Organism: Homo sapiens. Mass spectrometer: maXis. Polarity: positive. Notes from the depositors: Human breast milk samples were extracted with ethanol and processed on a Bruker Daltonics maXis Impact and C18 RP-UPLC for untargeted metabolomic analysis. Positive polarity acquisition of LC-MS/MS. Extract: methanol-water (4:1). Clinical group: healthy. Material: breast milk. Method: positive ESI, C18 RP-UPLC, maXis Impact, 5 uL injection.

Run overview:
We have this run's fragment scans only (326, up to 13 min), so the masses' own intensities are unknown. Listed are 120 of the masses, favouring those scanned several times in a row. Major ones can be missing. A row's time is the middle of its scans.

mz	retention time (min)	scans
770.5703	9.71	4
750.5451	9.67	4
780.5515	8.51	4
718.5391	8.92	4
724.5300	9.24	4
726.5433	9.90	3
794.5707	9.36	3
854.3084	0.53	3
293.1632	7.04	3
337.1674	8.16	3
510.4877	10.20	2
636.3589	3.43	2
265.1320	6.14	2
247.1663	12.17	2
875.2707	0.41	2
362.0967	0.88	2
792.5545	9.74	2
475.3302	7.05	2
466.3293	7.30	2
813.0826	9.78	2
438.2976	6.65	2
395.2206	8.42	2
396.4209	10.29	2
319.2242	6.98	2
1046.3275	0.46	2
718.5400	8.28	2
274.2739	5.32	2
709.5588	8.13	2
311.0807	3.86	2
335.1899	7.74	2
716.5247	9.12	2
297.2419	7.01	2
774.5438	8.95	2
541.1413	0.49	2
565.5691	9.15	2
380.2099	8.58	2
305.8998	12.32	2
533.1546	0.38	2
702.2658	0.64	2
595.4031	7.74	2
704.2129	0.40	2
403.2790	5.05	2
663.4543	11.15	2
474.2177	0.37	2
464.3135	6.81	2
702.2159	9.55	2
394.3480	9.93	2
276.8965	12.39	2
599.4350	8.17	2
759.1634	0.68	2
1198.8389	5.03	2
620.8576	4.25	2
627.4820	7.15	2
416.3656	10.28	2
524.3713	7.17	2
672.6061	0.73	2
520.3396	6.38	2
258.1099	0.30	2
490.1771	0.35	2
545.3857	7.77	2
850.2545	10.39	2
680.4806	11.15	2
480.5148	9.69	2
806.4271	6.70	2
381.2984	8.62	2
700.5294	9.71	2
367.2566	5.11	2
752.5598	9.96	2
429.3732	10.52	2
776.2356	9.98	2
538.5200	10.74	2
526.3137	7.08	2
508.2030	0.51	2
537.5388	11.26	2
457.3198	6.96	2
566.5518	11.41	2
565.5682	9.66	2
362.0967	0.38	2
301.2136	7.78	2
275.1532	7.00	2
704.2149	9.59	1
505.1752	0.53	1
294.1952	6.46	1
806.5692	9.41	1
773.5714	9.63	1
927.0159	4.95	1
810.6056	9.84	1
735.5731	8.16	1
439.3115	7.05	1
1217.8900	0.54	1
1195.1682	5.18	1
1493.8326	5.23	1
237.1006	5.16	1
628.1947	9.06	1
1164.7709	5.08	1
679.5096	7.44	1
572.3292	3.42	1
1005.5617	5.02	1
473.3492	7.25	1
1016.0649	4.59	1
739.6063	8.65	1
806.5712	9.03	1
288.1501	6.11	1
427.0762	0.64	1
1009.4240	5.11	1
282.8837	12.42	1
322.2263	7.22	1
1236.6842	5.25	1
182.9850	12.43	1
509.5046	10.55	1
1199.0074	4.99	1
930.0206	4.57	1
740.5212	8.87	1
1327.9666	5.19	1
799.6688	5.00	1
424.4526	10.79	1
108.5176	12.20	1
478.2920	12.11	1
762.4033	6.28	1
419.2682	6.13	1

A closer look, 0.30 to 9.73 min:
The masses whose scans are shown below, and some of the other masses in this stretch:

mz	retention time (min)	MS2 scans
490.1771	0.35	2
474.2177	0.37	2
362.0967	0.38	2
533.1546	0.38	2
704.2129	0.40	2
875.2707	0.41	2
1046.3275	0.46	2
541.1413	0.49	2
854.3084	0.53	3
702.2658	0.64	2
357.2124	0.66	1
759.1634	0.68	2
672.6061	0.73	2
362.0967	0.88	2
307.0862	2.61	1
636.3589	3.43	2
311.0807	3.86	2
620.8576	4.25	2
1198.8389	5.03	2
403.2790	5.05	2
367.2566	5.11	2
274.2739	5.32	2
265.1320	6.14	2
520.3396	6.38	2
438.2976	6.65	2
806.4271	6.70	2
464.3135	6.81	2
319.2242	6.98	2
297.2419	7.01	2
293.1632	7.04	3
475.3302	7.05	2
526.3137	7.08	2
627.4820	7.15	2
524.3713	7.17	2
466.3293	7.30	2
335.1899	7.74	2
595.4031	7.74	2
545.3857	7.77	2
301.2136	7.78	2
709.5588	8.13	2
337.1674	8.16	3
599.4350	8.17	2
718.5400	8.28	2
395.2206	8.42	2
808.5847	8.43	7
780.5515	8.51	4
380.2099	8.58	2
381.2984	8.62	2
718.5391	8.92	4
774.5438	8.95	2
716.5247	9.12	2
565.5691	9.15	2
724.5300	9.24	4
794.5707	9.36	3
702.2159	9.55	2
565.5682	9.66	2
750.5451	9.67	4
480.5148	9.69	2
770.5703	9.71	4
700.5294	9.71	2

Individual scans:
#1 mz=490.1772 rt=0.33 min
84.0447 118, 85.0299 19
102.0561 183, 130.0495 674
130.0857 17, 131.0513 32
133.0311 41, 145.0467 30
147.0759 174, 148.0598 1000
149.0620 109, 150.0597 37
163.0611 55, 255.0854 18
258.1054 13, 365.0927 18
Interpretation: Probably not a sample metabolite as such: magnesium adduct ion, MgC17H30N4O11+. Estimated probability 0.56.

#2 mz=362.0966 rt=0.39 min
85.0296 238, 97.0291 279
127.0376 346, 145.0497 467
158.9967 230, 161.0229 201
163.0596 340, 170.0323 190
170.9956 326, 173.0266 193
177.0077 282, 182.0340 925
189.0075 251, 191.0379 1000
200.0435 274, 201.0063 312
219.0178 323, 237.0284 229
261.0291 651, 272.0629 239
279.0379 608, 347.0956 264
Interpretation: Neutral losses: C6H10O5 to 200.0435, C6H12O6 to 182.0340. By mass alone: 97.0291 C5H5O2+.

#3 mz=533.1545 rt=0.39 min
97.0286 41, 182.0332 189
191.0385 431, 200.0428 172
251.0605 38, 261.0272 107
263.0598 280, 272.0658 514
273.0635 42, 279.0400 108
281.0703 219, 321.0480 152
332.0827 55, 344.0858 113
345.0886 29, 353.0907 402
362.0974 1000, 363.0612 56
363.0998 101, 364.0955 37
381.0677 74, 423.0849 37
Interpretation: Neutral losses: C6H12O6 to 353.0907. Candidate ion formulas, none certain: C20H29N4O11S+, score 0.10.

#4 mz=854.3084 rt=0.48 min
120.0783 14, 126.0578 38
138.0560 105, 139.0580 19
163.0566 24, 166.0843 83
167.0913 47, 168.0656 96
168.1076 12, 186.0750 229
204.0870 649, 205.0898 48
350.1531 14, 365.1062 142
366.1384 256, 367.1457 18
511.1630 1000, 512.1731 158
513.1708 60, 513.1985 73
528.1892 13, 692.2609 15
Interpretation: Tentative composition C32H56NO25+. This scan alone may not settle the call. Estimated probability 0.88.
Assigned peaks: 138.0560 C7H8NO2+ | 167.0913 C6H15O5+ | 168.0656 C8H10NO3+ | 204.0870 C8H14NO5+ | 365.1062 C14H21O11+ | 366.1384 C14H24NO10+ | 512.1731 C20H32O15+•

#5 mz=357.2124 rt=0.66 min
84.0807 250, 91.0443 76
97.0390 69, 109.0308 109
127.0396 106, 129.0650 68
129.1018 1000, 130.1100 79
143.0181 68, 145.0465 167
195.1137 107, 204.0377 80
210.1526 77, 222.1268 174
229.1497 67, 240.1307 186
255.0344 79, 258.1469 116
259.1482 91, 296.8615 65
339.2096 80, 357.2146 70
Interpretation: C16H29N4O5+; most likely C16H28N4O5 as [M+H]+. No structure assigned. This scan alone may not settle the call. Estimated probability 0.71.
Assigned peaks: 84.0807 C5H10N+ | 97.0390 C4H5N2O+ | 127.0396 C6H7O3+ | 129.0650 C5H9N2O2+ | 129.1018 C6H13N2O+ | 195.1137 C10H15N2O2+ | 357.2146 precursor

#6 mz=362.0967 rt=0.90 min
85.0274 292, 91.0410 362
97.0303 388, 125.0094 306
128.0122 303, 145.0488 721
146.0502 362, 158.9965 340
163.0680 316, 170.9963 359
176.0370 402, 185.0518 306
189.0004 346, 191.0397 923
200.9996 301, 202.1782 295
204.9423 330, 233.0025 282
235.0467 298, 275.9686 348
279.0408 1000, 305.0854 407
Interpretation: Unknown.

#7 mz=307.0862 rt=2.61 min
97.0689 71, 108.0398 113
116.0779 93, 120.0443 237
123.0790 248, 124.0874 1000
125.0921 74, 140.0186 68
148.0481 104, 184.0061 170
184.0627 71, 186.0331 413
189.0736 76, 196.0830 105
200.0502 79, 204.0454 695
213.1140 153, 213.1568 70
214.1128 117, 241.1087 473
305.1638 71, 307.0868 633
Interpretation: Tentatively Cc1cc(C)nc(NS(=O)(=O)c2ccc(NC=O)cc2)n1 (C13H14N4O3S, [M+H]+). Estimated probability 0.69. Class: Benzene and substituted derivatives.
Assigned peaks: 120.0443 C7H6NO+ | 123.0790 C6H9N3+• | 124.0874 C6H10N3+ | 184.0061 C7H6NO3S+ | 186.0331 C6H8N3O2S+ | 204.0454 C9H8N4S+• | 213.1140 C12H13N4+ (CH2O3S lost) | 241.1087 C13H13N4O+ (H2O2S lost) | 307.0868 precursor
Possible structures for C13H14N4O3S [M+H]+ (probability): Cc1cc(C)nc(NS(=O)(=O)c2ccc(NC=O)cc2)n1, p=0.69 | none of these, p=0.31

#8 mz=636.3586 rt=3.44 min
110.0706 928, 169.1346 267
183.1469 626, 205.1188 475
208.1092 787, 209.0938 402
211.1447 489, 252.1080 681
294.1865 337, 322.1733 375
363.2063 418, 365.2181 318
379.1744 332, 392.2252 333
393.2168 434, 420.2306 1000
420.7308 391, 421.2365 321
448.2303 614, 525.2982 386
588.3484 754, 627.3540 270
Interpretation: By mass alone: 169.1346 C9H17N2O+, 110.0706 C5H8N3+. Commonly read as 110.0706 (histidine immonium), though other structures fit.

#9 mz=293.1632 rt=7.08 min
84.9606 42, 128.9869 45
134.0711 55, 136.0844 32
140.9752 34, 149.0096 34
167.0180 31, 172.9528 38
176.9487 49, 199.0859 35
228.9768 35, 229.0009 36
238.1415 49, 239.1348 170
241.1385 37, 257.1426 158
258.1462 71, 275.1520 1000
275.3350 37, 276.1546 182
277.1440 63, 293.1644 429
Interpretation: Neutral losses: H2O to 275.1520, 2 H2O to 257.1426.

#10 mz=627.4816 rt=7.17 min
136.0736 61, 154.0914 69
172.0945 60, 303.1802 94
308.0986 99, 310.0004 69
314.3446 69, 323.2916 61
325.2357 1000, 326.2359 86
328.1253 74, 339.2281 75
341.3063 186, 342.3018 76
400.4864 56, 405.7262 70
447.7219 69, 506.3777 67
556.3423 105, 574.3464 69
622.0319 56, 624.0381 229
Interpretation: Tentative composition C34H68NaO8+. Estimated probability 0.52.
Assigned peaks: 303.1802 C15H27O6+ | 323.2916 C19H40NaO2+ | 341.3063 C21H41O3+

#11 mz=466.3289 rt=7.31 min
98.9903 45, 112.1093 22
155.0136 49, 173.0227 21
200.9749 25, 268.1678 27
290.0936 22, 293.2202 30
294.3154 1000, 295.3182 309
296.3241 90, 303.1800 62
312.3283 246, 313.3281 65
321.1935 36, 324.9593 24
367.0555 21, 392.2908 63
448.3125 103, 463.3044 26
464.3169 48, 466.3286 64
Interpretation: Probably LPE O-18:1, C23H48NO6P, as [M+H]+. This scan alone may not settle the call. Estimated probability 0.71.
Assigned peaks: 294.3154 C20H40N+ | 392.2908 C20H43NO4P+ (C3H6O2 lost) | 466.3286 precursor

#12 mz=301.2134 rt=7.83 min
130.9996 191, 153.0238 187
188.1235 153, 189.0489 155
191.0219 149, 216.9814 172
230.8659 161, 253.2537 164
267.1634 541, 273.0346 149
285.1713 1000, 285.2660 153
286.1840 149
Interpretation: Tentative composition C18H30NaO2+. This scan alone may not settle the call. Much of the strong signal is not assigned to this ion.

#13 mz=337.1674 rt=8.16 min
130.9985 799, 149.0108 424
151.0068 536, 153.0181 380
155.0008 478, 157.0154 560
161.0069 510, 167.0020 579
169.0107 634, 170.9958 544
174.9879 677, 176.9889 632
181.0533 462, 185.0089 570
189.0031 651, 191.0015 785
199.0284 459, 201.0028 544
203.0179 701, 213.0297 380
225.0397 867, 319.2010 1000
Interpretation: Likely metal adduct ion. This scan alone may not settle the call. Estimated probability 0.69.

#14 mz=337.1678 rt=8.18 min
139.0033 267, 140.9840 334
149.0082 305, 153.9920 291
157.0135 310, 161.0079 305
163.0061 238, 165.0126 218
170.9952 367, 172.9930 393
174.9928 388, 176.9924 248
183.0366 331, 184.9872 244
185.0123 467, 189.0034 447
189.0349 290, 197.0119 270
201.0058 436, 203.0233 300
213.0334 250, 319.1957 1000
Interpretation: Likely metal adduct ion. This scan alone may not settle the call. Estimated probability 0.66.

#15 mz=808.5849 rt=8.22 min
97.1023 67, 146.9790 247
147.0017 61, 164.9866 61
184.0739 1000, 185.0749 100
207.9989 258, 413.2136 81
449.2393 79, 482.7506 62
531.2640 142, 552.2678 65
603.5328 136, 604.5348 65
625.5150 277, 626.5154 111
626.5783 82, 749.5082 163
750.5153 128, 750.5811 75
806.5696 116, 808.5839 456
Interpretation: C46H83NO8P+; most likely C46H82NO8P as [M+H]+. No structure assigned. Estimated probability 0.82.
Assigned peaks: 184.0739 C5H15NO4P+ | 603.5328 C39H71O4+ | 625.5150 C34H74O7P+ | 749.5082 C43H74O8P+ (C3H9N lost) | 750.5811 C44H81NO6P+ (C2H2O2 lost) | 808.5839 precursor

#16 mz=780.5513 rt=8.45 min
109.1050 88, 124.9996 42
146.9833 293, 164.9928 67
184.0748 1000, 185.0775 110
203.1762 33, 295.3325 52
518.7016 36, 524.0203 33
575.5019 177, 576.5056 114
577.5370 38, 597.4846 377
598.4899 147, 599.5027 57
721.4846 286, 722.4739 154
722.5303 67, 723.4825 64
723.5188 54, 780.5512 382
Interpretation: Tentative composition C42H80NNaO8P+. Estimated probability 0.62.
Assigned peaks: 146.9833 C4H4O4P+ | 164.9928 C2H7NaO5P+ | 184.0748 C12H10NO+ | 722.4739 C38H70NNaO8P+ (C4H10 lost) | 780.5512 precursor

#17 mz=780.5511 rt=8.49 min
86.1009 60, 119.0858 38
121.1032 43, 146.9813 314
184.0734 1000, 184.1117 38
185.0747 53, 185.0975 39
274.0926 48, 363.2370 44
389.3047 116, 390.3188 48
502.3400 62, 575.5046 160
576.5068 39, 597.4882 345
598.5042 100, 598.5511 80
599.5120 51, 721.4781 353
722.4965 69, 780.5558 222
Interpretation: Tentatively the lipid PC 36:5 (C44H78NO8P, [M+H]+). Estimated probability 0.55.
Assigned peaks: 184.0734 C5H15NO4P+ | 389.3047 C25H41O3+ | 575.5046 C37H67O4+ | 721.4781 C41H70O8P+ (C3H9N lost) | 780.5558 precursor

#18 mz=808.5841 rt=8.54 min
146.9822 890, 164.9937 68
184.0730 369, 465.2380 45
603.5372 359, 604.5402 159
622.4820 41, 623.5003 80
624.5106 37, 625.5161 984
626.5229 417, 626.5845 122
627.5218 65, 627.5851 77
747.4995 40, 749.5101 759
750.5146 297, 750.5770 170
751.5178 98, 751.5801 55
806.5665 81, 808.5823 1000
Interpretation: Composition C44H84NNaO8P+; not identified further. Estimated probability 0.95.
Assigned peaks: 146.9822 C2H5NaO4P+ | 465.2380 C23H39NaO6P+ | 603.5372 C39H71O4+ | 622.4820 C33H69NO7P+ | 626.5229 C35H74NNaO4P+ | 627.5851 C39H80O3P+ | 749.5101 C41H75NaO8P+ (C3H9N lost) | 808.5823 precursor

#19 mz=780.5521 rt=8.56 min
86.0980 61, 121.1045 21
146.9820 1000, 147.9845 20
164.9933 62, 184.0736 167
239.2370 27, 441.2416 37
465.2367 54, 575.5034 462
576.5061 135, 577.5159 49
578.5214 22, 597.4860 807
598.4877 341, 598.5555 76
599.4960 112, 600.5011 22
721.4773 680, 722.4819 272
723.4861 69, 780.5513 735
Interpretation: Tentatively the lipid PC 34:2 (C42H80NO8P, [M+Na]+). Estimated probability 0.61.
Assigned peaks: 146.9820 C2H5NaO4P+ | 164.9933 C2H7NaO5P+ | 465.2367 C23H39NaO6P+ | 577.5159 C35H70NaO4+ | 721.4773 C39H71NaO8P+ (C3H9N lost) | 780.5513 precursor

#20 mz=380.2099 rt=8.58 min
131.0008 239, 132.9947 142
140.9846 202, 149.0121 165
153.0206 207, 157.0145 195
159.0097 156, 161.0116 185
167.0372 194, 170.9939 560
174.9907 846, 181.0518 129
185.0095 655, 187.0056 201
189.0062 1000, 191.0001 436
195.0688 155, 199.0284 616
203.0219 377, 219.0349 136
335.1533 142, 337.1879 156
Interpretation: Likely metal adduct ion. Estimated probability 0.60.

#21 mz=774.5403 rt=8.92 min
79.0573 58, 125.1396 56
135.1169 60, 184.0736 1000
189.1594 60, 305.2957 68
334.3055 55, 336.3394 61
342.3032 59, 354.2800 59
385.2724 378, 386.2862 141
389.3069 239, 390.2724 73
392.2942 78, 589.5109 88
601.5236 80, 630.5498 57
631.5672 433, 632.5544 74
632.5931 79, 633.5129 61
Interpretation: Tentative composition C45H77NO7P+. This scan alone may not settle the call. Estimated probability 0.90.
Assigned peaks: 135.1169 C10H15+ | 184.0736 C5H15NO4P+ | 354.2800 C24H36NO+ | 386.2862 C28H36N+ | 389.3069 C25H41O3+ | 631.5672 C41H75O4+

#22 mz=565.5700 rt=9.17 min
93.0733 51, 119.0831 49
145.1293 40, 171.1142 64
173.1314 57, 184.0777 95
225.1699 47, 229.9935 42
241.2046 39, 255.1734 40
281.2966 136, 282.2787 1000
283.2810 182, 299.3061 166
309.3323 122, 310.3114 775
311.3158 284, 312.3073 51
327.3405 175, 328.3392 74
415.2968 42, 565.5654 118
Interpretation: [M+H]+ of C36H72N2O2; a weak lead is N-[2-(hexadecanoylamino)ethyl]octadecanamide, CCCCCCCCCCCCCCCCCC(=O)NCCNC(=O)CCCCCCCCCCCCCCC or something close to it. This scan alone may not settle the call. Estimated probability 0.66.
Assigned peaks: 281.2966 C18H37N2+ | 282.2787 C18H36NO+ | 299.3061 C18H39N2O+ | 310.3114 C20H40NO+ | 565.5654 precursor

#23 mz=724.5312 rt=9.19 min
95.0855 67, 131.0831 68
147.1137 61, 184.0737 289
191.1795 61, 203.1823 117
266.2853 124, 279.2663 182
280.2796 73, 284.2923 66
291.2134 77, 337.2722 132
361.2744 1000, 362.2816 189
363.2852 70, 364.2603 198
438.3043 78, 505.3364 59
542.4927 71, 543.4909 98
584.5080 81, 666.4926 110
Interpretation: Tentative composition C41H75NO7P+. Estimated probability 0.80. Class: Glycerophospholipids.
Assigned peaks: 95.0855 C7H11+ | 184.0737 C5H15NO4P+ | 191.1795 C14H23+ | 266.2853 C18H36N+ | 337.2722 C21H37O3+ | 361.2744 C23H37O3+ | 362.2816 C19H41NO3P+ | 364.2603 C18H39NO4P+ | 542.4927 C36H64NO2+

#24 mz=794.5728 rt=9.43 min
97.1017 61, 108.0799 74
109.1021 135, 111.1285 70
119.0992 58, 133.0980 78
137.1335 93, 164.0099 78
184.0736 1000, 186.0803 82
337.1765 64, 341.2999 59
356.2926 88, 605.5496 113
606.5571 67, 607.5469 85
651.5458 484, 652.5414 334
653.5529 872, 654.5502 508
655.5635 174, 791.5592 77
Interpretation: Tentative composition C45H81NO8P+. Estimated probability 0.84. Class: Glycerophospholipids.
Assigned peaks: 97.1017 C7H13+ | 108.0799 C7H10N+ | 109.1021 C8H13+ | 137.1335 C10H17+ | 164.0099 C4H7NO4P+ | 184.0736 C5H15NO4P+ | 337.1765 C15H30O6P+ | 605.5496 C39H73O4+ | 607.5469 C42H71O2+ | 651.5458 C40H76O4P+ | 652.5414 C39H75NO4P+ | 653.5529 C43H73O4+ | 655.5635 C43H75O4+

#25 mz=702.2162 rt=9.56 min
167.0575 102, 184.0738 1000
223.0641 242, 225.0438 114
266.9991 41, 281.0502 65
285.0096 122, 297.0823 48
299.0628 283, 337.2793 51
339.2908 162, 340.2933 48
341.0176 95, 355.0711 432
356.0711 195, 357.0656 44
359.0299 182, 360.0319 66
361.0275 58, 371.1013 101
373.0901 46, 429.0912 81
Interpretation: Likely siloxane background ion. Estimated probability 0.95.

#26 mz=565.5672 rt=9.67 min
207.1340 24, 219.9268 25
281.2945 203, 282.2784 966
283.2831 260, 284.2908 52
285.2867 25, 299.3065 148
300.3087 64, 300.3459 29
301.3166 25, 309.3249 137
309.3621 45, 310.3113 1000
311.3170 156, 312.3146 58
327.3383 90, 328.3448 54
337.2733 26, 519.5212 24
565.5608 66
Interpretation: Likely N-[2-(hexadecanoylamino)ethyl]octadecanamide, CCCCCCCCCCCCCCCCCC(=O)NCCNC(=O)CCCCCCCCCCCCCCC or a close isomer (C36H72N2O2, [M+H]+). Estimated probability 0.73. Class: Fatty Acyls.
Assigned peaks: 281.2945 C18H37N2+ | 282.2784 C18H36NO+ | 299.3065 C18H39N2O+ | 309.3249 C20H41N2+ | 310.3113 C20H40NO+ | 327.3383 C20H43N2O+ | 565.5608 precursor

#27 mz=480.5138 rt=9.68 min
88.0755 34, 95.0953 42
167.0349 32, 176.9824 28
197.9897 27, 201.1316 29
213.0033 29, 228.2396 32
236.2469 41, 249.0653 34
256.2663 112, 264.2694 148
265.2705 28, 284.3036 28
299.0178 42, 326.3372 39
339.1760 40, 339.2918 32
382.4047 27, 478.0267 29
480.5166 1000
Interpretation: Tentative composition C32H66NO+.

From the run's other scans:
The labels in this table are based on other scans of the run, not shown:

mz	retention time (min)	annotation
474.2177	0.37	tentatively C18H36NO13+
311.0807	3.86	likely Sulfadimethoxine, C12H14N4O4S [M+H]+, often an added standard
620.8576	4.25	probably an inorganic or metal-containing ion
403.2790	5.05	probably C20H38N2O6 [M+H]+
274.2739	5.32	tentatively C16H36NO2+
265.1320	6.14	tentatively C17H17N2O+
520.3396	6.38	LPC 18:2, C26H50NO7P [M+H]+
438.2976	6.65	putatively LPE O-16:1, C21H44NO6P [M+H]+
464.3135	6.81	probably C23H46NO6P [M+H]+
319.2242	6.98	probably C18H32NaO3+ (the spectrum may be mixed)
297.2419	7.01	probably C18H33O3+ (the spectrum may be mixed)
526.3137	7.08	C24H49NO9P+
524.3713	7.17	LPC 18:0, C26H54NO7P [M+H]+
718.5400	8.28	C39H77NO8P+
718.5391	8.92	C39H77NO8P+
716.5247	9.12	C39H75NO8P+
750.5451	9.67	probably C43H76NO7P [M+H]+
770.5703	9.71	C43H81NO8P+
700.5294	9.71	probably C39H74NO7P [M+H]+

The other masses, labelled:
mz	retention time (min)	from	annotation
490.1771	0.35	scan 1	probably a magnesium adduct ion
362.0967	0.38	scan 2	unassigned
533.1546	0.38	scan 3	unassigned
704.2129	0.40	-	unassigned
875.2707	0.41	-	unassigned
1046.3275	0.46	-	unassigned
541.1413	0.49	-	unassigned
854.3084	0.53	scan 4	tentatively C32H56NO25+
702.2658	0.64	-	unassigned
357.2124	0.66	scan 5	probably C16H28N4O5 [M+H]+
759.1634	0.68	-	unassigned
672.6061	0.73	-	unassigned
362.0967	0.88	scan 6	unassigned
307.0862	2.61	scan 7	tentatively Cc1cc(C)nc(NS(=O)(=O)c2ccc(NC=O)cc2)n1, C13H14N4O3S [M+H]+
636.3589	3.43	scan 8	unassigned
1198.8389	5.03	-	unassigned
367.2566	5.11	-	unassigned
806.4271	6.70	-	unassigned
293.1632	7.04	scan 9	unassigned
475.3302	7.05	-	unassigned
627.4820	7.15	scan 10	tentatively C34H68NaO8+
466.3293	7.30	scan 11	likely LPE O-18:1, C23H48NO6P [M+H]+
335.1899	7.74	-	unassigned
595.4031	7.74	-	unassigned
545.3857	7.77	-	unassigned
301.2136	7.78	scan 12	tentatively C18H30NaO2+ (the spectrum may be mixed)
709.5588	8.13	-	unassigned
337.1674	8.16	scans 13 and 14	probably a metal adduct ion
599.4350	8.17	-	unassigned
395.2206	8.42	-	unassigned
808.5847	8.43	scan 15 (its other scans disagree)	probably C46H82NO8P [M+H]+
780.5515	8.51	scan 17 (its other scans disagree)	tentatively PC 36:5, C44H78NO8P [M+H]+
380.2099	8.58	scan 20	probably a metal adduct ion
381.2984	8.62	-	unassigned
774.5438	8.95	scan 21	tentatively C45H77NO7P+
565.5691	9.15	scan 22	tentatively N-[2-(hexadecanoylamino)ethyl]octadecanamide or an isomer, C36H72N2O2 [M+H]+, usually a lab contaminant
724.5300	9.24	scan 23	tentatively C41H75NO7P+
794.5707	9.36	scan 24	tentatively C45H81NO8P+
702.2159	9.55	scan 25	probably a siloxane background ion
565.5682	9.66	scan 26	likely N-[2-(hexadecanoylamino)ethyl]octadecanamide or an isomer, C36H72N2O2 [M+H]+, usually a lab contaminant
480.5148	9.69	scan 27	tentatively C32H66NO+